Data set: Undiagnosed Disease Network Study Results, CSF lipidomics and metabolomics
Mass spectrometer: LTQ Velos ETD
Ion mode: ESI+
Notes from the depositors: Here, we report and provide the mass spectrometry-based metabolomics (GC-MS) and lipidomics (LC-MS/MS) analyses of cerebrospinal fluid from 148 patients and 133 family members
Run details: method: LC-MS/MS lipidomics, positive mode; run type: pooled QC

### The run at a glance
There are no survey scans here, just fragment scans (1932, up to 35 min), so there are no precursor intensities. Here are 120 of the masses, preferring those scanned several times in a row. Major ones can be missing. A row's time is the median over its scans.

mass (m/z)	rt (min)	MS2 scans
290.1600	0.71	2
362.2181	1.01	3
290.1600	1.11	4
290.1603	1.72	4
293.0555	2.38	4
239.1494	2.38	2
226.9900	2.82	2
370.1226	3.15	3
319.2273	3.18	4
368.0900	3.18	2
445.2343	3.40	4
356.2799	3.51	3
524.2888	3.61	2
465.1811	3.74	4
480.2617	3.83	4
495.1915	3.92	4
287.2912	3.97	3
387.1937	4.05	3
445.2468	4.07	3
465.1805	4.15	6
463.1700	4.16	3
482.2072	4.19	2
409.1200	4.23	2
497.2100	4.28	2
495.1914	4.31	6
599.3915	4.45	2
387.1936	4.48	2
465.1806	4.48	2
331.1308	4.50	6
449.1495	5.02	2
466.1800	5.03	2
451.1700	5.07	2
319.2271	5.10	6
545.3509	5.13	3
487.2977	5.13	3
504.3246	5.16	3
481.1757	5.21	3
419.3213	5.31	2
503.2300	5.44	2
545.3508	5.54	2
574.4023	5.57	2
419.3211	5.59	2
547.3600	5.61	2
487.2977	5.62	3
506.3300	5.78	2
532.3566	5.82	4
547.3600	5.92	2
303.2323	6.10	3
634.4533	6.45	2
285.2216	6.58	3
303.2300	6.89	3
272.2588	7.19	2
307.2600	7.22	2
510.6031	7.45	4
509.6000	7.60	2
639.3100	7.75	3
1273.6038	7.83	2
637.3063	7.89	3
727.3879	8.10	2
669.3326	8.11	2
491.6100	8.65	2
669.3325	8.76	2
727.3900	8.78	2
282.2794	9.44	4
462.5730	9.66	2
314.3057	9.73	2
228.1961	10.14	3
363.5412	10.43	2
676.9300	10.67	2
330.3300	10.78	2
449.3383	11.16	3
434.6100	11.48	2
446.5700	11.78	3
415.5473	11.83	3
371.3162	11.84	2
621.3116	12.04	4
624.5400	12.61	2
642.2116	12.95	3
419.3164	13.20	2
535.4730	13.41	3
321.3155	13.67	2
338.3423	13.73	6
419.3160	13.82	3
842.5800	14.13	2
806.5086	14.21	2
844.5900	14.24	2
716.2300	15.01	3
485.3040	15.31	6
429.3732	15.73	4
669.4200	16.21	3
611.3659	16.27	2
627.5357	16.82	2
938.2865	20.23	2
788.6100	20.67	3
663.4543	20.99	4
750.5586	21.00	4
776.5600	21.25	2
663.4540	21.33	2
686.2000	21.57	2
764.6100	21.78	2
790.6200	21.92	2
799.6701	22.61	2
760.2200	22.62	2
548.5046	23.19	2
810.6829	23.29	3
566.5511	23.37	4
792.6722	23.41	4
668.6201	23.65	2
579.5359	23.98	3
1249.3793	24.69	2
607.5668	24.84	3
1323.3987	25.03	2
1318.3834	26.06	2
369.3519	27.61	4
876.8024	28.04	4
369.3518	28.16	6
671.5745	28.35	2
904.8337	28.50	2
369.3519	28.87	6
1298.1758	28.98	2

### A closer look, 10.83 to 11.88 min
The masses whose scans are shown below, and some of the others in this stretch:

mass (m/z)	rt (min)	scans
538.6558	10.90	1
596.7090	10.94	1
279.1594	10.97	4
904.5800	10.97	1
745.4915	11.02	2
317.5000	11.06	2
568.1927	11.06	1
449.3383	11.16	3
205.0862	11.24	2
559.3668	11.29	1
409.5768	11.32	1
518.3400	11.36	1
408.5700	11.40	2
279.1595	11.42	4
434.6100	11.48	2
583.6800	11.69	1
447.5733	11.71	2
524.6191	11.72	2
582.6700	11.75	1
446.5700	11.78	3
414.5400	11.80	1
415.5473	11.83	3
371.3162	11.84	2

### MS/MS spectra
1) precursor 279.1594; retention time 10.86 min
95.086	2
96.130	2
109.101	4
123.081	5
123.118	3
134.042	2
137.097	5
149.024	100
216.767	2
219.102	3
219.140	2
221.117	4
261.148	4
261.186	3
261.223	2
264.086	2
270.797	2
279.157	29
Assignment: Tentatively Dibutyl phthalate, CCCCOC(=O)c1ccccc1C(=O)OCCCC or a related isomer (C16H22O4, [M+H]+). (p = 0.50) Likely class: Benzene and substituted derivatives.

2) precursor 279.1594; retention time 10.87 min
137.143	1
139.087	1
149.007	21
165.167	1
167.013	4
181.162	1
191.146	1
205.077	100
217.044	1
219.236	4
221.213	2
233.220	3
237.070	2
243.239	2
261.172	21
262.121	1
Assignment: Composition C16H23O4+; not identified further. A better scan would help confirm this. Some main peaks are unassigned, so the spectrum may be mixed.

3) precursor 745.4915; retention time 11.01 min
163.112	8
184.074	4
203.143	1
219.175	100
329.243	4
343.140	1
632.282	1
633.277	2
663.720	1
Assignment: Tentatively CC(C)(C)c1cc(O)ccc1Cn1c(=O)n(Cc2cc(C(C)(C)C)c(O)c(C(C)(C)C)c2)c(=O)n(Cc2cc(C(C)(C)C)c(O)c(C(C)(C)C)c2)c1=O or a related isomer (C44H61N3O6, [M+NH4]+). Another ion of the same compound would help confirm this. (p = 0.50)

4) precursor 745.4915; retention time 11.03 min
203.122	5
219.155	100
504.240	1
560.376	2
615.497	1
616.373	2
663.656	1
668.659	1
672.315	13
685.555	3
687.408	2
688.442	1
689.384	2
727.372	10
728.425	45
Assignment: Tentative composition C44H65N4O6+. Another ion of the same compound would help confirm this. Some main peaks are unassigned, so the spectrum may be mixed.

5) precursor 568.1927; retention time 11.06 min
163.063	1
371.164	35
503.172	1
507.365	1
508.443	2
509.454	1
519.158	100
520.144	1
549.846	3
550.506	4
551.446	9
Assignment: Likely siloxane background ion. A better scan would help confirm this. (p = 0.93)

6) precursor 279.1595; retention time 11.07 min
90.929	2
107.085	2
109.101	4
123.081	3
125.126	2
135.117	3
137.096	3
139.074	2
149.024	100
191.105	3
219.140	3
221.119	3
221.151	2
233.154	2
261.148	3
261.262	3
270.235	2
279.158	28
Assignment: Ion C16H23O4+, likely [M+H]+ of C16H22O4; structure open. (p = 0.96) Likely class: Benzene and substituted derivatives.

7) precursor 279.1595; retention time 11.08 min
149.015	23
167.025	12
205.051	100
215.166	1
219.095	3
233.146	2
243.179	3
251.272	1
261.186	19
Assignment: Composition C16H23O4+; not identified further. A better scan would help confirm this. Some main peaks are unassigned, so the spectrum may be mixed.

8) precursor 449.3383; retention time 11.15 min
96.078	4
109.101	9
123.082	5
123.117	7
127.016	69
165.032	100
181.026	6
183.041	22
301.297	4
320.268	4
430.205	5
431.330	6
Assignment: Tentative composition C26H45N2O4+. A better scan would help confirm this. Some main peaks are unassigned, so the spectrum may be mixed.

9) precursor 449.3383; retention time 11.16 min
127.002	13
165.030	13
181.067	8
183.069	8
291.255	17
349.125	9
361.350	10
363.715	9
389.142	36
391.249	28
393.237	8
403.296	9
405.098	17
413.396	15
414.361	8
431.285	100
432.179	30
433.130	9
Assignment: Tentative composition C26H45N2O4+. A better scan would help confirm this.

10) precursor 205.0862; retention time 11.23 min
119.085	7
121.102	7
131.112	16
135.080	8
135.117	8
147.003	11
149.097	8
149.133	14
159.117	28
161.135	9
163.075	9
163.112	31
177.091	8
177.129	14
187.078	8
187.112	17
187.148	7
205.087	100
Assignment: Neutral losses: CO to 177.091, C2H2O to 163.075, C3H2O3 to 119.085. Tentative composition C12H13O3+. A better scan would help confirm this.

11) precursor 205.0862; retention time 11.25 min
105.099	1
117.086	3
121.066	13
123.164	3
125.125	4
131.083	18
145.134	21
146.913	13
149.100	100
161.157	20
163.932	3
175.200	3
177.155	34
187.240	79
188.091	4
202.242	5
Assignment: Tentative composition C12H13O3+. A better scan would help confirm this. Some main peaks are unassigned, so the spectrum may be mixed.

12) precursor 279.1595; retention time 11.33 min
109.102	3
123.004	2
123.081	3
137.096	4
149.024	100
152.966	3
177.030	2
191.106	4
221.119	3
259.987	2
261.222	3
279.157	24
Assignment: Tentatively Dibutyl phthalate, CCCCOC(=O)c1ccccc1C(=O)OCCCC or a related isomer (C16H22O4, [M+H]+). (p = 0.51) Likely class: Benzene and substituted derivatives.

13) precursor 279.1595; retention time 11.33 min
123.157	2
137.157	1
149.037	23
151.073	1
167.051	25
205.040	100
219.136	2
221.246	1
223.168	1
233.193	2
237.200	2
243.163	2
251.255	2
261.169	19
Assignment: Composition C16H23O4+; not identified further. A better scan would help confirm this. Some main peaks are unassigned, so the spectrum may be mixed.

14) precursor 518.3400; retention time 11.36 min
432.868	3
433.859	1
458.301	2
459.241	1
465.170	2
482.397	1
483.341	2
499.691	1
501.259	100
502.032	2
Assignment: Tentative composition C30H49NO4P+. Another ion of the same compound would help confirm this. Some main peaks are unassigned, so the spectrum may be mixed.

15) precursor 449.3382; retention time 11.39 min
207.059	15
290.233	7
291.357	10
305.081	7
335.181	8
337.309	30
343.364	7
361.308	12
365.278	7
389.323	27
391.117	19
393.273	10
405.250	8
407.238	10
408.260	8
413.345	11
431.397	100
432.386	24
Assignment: Tentative composition C26H45N2O4+. A better scan would help confirm this.

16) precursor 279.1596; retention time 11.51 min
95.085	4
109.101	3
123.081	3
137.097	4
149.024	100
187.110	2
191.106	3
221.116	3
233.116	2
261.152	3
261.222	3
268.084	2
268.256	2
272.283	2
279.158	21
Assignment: Tentatively Dibutyl phthalate, CCCCOC(=O)c1ccccc1C(=O)OCCCC or a related isomer (C16H22O4, [M+H]+). (p = 0.51) Likely class: Benzene and substituted derivatives.

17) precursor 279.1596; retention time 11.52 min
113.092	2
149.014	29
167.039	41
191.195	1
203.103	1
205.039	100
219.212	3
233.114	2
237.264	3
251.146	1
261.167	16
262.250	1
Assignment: Composition C16H23O4+; not identified further. A better scan would help confirm this. Some main peaks are unassigned, so the spectrum may be mixed.

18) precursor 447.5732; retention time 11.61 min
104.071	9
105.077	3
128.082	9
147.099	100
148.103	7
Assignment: Fragments with one fitting formula: 128.082 C5H10N3O+, 104.071 C4H10NO2+.

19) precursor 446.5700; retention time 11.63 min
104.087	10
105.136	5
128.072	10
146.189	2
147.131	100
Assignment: Likely siloxane background ion. A better scan would help confirm this. (p = 0.93)

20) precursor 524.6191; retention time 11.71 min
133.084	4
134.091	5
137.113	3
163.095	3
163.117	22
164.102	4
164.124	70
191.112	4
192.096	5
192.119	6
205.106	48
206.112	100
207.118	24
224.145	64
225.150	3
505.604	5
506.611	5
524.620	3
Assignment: Likely inorganic or metal-containing ion. A better scan would help confirm this. (p = 0.78)

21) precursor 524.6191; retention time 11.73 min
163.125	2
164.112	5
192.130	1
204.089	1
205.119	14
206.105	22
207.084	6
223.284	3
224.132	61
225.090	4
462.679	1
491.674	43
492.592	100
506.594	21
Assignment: Likely inorganic or metal-containing ion. A better scan would help confirm this. (p = 0.78)

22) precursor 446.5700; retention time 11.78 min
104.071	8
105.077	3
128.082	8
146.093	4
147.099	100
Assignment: Likely siloxane background ion. A better scan would help confirm this. (p = 0.93)

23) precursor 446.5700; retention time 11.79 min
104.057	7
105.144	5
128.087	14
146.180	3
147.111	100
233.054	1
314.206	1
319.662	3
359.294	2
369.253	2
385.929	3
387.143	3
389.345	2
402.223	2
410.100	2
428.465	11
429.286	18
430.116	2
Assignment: Likely siloxane background ion. A better scan would help confirm this. (p = 0.93)

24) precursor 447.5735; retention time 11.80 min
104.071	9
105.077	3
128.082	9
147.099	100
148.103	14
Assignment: Fragments with one fitting formula: 128.082 C5H10N3O+, 104.071 C4H10NO2+.

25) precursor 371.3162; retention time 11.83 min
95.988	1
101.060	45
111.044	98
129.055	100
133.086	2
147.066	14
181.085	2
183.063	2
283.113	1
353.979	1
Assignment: [M+H]+ of C22H42O4; best candidate, uncertain: Di(2-ethylhexyl) adipate, CCCCC(CC)COC(=O)CCCCC(=O)OCC(CC)CCCC. (p = 0.67). Likely class: Fatty Acyls.
Structure candidates for C22H42O4 [M+H]+, most likely first: Di(2-ethylhexyl) adipate, CCCCC(CC)COC(=O)CCCCC(=O)OCC(CC)CCCC, p=0.67; Dioctyl adipate, CCCCCCCCOC(=O)CCCCC(=O)OCCCCCCCC, p=0.11; not listed, p=0.22

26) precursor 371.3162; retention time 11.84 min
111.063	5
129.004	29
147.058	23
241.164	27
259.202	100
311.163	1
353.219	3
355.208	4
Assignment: Composition C22H43O4+; not identified further. A better scan would help confirm this. Some main peaks are unassigned, so the spectrum may be mixed.

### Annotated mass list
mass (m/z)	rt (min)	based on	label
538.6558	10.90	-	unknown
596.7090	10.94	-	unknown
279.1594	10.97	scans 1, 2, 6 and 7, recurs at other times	tentatively Dibutyl phthalate or an isomer, C16H22O4 [M+H]+, usually a lab contaminant (perhaps background, or a peak's tail)
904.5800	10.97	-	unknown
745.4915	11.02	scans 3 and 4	tentatively CC(C)(C)c1cc(O)ccc1Cn1c(=O)n(Cc2cc(C(C)(C)C)c(O)c(C(C)(C)C)c2)c(=O)n(Cc2cc(C(C)(C)C)c(O)c(C(C)(C)C)c2)c1=O or an isomer, C44H61N3O6 [M+NH4]+, usually a lab contaminant
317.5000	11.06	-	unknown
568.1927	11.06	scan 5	probably a siloxane background ion
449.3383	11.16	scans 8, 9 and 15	tentatively C26H45N2O4+ (the spectrum may be mixed)
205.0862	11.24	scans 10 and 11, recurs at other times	tentatively C12H13O3+ (perhaps background, or a peak's tail)
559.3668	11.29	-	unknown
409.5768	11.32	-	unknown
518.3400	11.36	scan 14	tentatively C30H49NO4P+ (the spectrum may be mixed)
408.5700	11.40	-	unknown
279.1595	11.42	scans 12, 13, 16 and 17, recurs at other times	tentatively Dibutyl phthalate or an isomer, C16H22O4 [M+H]+, usually a lab contaminant (perhaps background, or a peak's tail)
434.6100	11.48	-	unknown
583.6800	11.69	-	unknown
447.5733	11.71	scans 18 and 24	unknown
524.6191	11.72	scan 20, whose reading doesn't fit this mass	unknown
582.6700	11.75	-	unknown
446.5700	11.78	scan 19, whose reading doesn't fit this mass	unknown
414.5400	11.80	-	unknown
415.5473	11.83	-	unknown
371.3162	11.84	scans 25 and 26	tentatively Di(2-ethylhexyl) adipate, C22H42O4 [M+H]+, usually a lab contaminant